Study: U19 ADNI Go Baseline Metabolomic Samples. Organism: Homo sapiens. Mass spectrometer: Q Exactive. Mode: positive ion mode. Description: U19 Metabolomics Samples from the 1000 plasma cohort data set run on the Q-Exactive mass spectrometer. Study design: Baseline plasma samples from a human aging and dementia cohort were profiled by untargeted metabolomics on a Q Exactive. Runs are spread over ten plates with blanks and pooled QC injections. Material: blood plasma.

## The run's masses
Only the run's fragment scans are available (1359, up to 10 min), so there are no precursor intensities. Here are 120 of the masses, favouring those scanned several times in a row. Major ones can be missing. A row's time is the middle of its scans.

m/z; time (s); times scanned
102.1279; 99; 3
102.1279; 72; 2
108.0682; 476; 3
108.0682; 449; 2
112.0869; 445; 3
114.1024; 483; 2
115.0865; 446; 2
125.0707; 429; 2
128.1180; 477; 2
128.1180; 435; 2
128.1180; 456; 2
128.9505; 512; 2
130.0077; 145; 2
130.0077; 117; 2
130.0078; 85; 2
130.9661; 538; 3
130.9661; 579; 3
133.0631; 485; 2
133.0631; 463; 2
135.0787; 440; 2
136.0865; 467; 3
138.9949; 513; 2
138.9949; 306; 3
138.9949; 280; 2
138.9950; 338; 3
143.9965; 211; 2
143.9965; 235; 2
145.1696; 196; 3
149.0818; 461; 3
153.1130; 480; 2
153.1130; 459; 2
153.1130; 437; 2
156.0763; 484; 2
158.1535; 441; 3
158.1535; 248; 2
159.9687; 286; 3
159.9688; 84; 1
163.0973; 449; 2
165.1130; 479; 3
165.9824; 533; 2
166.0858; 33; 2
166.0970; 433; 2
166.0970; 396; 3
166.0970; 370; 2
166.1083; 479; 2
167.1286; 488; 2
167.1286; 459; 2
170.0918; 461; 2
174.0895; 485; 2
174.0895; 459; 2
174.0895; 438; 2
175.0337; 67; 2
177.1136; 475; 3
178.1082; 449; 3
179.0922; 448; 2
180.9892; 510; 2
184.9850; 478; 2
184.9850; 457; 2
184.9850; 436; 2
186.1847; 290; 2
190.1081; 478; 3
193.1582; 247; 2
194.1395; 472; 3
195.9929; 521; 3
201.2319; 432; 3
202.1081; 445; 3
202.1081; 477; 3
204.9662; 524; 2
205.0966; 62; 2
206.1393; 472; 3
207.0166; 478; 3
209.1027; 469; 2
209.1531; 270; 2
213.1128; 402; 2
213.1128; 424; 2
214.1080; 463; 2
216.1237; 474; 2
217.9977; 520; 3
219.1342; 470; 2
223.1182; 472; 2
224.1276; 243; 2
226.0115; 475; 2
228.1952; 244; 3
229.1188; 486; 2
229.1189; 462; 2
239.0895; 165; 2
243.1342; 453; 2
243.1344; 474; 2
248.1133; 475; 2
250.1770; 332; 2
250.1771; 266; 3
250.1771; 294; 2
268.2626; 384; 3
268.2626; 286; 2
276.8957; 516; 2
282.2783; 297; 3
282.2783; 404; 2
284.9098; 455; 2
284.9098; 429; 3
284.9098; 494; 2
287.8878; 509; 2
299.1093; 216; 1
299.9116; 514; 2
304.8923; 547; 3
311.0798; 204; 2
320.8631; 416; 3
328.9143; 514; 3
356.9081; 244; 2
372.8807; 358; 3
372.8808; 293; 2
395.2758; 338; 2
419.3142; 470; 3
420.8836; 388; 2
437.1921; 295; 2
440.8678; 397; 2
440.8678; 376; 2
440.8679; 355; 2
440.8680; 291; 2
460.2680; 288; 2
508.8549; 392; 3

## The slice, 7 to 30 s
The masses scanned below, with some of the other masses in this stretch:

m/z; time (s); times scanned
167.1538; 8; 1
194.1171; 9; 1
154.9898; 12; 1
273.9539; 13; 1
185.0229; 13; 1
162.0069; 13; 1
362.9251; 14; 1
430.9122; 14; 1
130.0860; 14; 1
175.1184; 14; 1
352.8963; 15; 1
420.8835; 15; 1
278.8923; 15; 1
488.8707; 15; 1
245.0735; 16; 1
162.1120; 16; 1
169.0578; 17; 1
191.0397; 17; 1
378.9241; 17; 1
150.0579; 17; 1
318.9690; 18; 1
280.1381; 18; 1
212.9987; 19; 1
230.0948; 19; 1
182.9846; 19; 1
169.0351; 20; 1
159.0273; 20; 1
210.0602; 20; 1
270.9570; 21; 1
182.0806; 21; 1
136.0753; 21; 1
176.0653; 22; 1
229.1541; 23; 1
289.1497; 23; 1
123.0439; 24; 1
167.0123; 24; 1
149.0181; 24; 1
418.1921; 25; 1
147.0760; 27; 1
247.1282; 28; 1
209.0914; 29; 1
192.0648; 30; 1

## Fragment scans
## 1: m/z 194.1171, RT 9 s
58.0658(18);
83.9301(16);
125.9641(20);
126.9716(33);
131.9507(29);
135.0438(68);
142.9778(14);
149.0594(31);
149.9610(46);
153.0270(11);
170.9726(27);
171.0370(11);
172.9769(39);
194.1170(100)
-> Ion formula C11H16NO2+; adduct and structure open. A better scan would help confirm this. Much of the strong signal is not assigned to this ion.

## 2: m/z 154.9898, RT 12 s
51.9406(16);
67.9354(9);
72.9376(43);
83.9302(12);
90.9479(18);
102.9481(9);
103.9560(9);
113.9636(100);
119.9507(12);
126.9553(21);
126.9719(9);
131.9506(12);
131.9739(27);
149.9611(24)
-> Reads as inorganic or metal-containing ion.

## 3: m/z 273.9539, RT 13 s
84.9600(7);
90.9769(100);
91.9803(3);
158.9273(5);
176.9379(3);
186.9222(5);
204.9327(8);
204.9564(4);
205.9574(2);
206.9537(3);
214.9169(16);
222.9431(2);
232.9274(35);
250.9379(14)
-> Reads as inorganic or metal-containing ion.

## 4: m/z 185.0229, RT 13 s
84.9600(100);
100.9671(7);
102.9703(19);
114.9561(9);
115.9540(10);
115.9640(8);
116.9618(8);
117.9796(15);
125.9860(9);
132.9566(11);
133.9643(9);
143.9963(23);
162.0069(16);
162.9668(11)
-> Probably not a sample metabolite as such: calcium adduct ion, CaC5H9N2O3+.

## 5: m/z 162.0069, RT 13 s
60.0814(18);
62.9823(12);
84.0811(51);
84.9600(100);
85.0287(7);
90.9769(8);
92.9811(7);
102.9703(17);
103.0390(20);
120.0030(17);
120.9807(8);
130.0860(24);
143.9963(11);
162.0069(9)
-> Reads as inorganic or metal-containing ion. A better scan would help confirm this.

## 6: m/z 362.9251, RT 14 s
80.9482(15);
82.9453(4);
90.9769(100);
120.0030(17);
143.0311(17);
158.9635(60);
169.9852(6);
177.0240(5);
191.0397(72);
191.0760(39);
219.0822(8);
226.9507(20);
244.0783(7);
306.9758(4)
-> Reads as salt cluster ion.

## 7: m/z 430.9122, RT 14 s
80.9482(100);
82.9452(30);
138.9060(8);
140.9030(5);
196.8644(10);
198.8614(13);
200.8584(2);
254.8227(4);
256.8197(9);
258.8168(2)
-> Reads as salt cluster ion.

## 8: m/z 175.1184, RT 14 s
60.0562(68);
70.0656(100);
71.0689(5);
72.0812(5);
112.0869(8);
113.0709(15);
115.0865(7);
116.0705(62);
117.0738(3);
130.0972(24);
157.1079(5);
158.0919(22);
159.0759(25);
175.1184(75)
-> Tentatively Arginine, NC(N)=NCCCC(N)C(=O)O (C6H14N4O2, [M+H]+). Class: Carboxylic acids and derivatives.
Fragment ions:
  70.0656 C4H8N+
  72.0812 C4H10N+
  112.0869 C5H10N3+ loss of CH5NO2
  113.0709 C5H9N2O+ loss of CH6N2O
  115.0865 C5H11N2O+ loss of CH4N2O
  116.0705 C5H10NO2+ loss of CH5N3
  130.0972 C5H12N3O+ loss of CH3NO
  157.1079 C6H13N4O+ loss of H2O
  158.0919 C6H12N3O2+ loss of NH3
  175.1184 C6H15N4O2+ (precursor)
Structure candidates for C6H14N4O2 [M+H]+, most likely first:
  0.68 Arginine, NC(N)=NCCCC(N)C(=O)O
  0.32 not listed

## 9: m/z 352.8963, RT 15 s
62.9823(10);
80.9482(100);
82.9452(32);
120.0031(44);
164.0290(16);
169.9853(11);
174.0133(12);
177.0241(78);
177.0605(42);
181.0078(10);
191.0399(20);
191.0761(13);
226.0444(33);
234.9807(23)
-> Reads as inorganic or metal-containing ion. A better scan would help confirm this.

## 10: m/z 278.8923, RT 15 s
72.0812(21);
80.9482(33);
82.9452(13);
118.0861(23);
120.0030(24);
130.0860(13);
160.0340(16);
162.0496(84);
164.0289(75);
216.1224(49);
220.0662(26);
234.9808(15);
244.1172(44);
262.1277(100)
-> Formula: undetermined. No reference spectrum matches.

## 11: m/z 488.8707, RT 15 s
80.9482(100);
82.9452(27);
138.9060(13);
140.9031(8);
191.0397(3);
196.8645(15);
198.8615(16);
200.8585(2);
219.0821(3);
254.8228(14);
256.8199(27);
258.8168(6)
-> Reads as inorganic or metal-containing ion.

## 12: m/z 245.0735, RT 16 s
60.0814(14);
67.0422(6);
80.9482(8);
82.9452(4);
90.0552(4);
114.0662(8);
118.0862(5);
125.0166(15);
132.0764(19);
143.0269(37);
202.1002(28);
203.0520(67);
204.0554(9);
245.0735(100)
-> Ion formula C7H14N2NaO6+; adduct and structure open. Another ion of the same compound would help confirm this.

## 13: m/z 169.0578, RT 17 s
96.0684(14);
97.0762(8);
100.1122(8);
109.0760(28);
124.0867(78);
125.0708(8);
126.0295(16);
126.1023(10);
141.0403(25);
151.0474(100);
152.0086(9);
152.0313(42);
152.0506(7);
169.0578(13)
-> [M+Na]+ of C5H10N2O3: Glutamine, NC(=O)CCC(N)C(=O)O. Class: Carboxylic acids and derivatives.
Fragment ions:
  151.0474 C5H8N2NaO2+ loss of H2O
  152.0313 C5H7NNaO3+ loss of NH3
  169.0578 C5H10N2NaO3+ (precursor)
Structure candidates for C5H10N2O3 [M+Na]+, most likely first:
  0.92 Glutamine, NC(=O)CCC(N)C(=O)O
  0.08 not listed

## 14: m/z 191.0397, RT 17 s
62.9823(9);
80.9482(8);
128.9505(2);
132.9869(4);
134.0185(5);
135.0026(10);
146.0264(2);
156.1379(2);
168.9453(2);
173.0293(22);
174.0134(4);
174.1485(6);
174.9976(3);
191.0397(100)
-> Appears at about the same time as scan 13, and together they fit one molecule, C5H10N2O3, as [M+Na]+ there and [M+2Na-H]+ here. Without that clue: Neutral losses: NH3 to 174.0134, H2O to 173.0293. Formula: undetermined. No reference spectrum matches.

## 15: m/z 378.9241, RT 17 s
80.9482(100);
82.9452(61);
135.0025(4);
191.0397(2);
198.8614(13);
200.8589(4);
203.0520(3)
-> Reads as inorganic or metal-containing ion.

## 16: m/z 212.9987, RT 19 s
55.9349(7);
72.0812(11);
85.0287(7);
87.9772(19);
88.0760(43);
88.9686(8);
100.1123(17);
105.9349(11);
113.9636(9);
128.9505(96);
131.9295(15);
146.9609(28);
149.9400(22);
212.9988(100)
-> Reads as inorganic or metal-containing ion.

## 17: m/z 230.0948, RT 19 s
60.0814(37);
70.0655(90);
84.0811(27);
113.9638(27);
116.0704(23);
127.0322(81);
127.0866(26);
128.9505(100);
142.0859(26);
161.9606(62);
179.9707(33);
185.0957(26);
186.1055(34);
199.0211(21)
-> Ion formula C9H16N3O2S+; adduct and structure open. Class: Carboxylic acids and derivatives. A better scan would help confirm this.
Fragment ions:
  60.0814 C3H10N+
  70.0655 C4H8N+
  84.0811 C5H10N+
  113.9638 C3NO2S+
  116.0704 C5H10NO2+
  127.0322 C5H7N2S+
  127.0866 C6H11N2O+
  142.0859 C7H12NO2+ loss of C2H4N2S
  186.1055 C8H16N3S+ loss of CO2

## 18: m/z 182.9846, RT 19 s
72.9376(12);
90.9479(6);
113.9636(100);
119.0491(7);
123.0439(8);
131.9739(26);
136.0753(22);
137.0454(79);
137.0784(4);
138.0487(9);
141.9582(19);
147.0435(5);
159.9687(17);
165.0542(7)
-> Probably not a sample metabolite as such: iron adduct ion, FeC5H7N2O2+.

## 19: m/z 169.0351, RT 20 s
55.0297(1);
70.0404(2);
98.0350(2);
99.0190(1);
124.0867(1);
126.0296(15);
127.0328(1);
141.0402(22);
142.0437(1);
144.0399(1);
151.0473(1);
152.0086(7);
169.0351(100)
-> Neutral formula C5H4N4O3 ([M+H]+); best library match Uric acid, SMILES c12[nH]c(=O)[nH]c1[nH]c(=O)[nH]c2=O. Class: Organoheterocyclic compounds / Imidazopyrimidines.
Fragment ions:
  98.0350 C3H4N3O+ loss of C2HNO2
  99.0190 C3H3N2O2+ loss of C2H2N2O
  126.0296 C4H4N3O2+ loss of HNCO
  141.0402 C4H5N4O2+ loss of CO
  169.0351 C5H5N4O3+ (precursor)

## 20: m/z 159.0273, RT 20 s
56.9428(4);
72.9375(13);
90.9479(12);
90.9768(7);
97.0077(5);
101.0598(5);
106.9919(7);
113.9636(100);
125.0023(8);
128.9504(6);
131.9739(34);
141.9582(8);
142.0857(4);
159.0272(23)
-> Reads as inorganic or metal-containing ion. A better scan would help confirm this.

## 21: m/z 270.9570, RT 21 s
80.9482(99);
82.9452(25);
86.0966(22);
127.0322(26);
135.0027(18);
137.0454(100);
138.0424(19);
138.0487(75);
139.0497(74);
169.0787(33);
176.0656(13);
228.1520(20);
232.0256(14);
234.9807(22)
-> Reads as inorganic or metal-containing ion. A better scan would help confirm this.

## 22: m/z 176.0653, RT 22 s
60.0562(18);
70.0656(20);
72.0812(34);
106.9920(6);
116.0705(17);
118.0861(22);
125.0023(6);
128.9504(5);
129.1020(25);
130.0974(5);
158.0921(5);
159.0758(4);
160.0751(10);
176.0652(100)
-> Formula: undetermined. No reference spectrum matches.

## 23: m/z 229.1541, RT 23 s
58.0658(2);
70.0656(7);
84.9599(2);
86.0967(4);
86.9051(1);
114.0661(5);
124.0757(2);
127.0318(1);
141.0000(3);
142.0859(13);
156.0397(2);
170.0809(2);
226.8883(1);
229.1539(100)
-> Tentative composition C11H21N2O3+.
Fragment ions:
  58.0658 C3H8N+
  70.0656 C4H8N+
  86.0967 C5H12N+
  124.0757 C7H10NO+
  142.0859 C7H12NO2+ loss of C4H9NO
  170.0809 C8H12NO3+ loss of C3H9N
  229.1539 C11H21N2O3+ (precursor)

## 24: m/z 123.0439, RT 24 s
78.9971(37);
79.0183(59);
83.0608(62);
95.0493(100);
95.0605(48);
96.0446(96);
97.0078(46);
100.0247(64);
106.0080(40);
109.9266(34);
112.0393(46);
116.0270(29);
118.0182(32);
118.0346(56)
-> Ion formula C7H7O2+; adduct and structure open. A better scan would help confirm this.

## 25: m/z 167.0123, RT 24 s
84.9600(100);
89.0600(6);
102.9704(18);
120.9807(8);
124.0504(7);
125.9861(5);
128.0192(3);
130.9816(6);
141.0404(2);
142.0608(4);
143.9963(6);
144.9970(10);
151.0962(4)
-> Reads as inorganic or metal-containing ion.

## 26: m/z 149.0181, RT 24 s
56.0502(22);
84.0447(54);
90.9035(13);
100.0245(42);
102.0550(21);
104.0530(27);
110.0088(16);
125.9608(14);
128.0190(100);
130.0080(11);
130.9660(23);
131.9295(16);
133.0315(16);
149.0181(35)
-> Formula: undetermined. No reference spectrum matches.

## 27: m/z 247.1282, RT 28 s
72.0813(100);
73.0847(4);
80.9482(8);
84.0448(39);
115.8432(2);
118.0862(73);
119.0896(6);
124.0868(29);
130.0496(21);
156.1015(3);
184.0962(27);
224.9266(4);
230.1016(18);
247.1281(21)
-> Tentatively gamma-glutamylvaline, CC(C)C(NC(=O)CCC(N)C(=O)O)C(=O)O (C10H18N2O5, [M+H]+). Class: Carboxylic acids and derivatives.
Fragment ions:
  72.0813 C4H10N+
  84.0448 C4H6NO+
  118.0862 C5H12NO2+
  130.0496 C5H8NO3+
  184.0962 C9H14NO3+ loss of CH5NO2
  230.1016 C10H16NO5+ loss of NH3
  247.1281 C10H19N2O5+ (precursor)
Structure candidates for C10H18N2O5 [M+H]+, most likely first:
  0.70 gamma-glutamylvaline, CC(C)C(NC(=O)CCC(N)C(=O)O)C(=O)O
  0.04 2-amino-5-[[(1S)-1-carboxybutyl]amino]-5-oxopentanoic acid, CCCC(NC(=O)CCC(N)C(=O)O)C(=O)O
  0.26 not listed

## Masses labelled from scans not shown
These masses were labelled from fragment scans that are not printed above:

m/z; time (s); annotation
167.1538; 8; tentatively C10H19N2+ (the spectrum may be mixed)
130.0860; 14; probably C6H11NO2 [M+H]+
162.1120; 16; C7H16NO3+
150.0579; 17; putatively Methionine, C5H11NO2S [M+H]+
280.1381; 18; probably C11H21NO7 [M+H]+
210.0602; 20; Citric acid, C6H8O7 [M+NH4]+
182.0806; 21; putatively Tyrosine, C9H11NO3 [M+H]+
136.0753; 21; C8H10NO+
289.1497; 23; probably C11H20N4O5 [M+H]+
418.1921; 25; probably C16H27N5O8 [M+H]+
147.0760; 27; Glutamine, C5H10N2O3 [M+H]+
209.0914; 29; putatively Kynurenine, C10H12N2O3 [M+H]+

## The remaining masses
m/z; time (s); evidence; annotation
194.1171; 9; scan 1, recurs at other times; probably C11H16NO2+ (the spectrum may be mixed) (perhaps background, or a peak's tail)
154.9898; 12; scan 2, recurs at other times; probably an inorganic or metal-containing ion (perhaps background, or a peak's tail)
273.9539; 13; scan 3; probably an inorganic or metal-containing ion
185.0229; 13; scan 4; probably a calcium adduct ion
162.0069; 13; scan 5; probably an inorganic or metal-containing ion
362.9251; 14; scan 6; probably a salt cluster ion
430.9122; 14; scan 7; probably a salt cluster ion
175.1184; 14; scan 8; tentatively Arginine, C6H14N4O2 [M+H]+
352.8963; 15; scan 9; probably an inorganic or metal-containing ion
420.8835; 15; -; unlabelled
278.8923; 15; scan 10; unlabelled
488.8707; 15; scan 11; probably an inorganic or metal-containing ion
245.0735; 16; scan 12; probably C7H14N2NaO6+
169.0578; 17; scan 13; Glutamine, C5H10N2O3 [M+Na]+
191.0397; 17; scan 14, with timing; probably [M+2Na-H]+ of the molecule that gives 169.0578 (Glutamine)
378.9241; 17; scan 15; probably an inorganic or metal-containing ion
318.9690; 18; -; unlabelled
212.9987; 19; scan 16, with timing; probably [M+2Na-H]+ of the molecule that gives 169.0351 (putatively Uric acid)
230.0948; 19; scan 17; probably C9H16N3O2S+
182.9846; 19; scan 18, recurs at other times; probably an iron adduct ion (perhaps background, or a peak's tail)
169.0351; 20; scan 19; putatively Uric acid, C5H4N4O3 [M+H]+
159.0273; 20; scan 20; probably an inorganic or metal-containing ion
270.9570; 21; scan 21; probably an inorganic or metal-containing ion
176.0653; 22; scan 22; unlabelled
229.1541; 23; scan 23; tentatively C11H21N2O3+
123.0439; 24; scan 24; probably C7H7O2+
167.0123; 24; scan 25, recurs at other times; probably an inorganic or metal-containing ion (perhaps background, or a peak's tail)
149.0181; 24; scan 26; unlabelled
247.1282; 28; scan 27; tentatively gamma-glutamylvaline, C10H18N2O5 [M+H]+
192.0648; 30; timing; probably [M+H-NH3]+ of the molecule that gives 209.0914 (putatively Kynurenine)

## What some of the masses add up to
- At 17 s, 2 masses probably come from one molecule, Glutamine (C5H10N2O3): 169.0578 [M+Na]+ and 191.0397 [M+2Na-H]+.
- At 20 s, 2 masses probably come from one molecule, putatively Uric acid (C5H4N4O3): 169.0351 [M+H]+ and 212.9987 [M+2Na-H]+.
- At 29 s, 2 masses probably come from one molecule, putatively Kynurenine (C10H12N2O3): 209.0914 [M+H]+ and 192.0648 [M+H-NH3]+.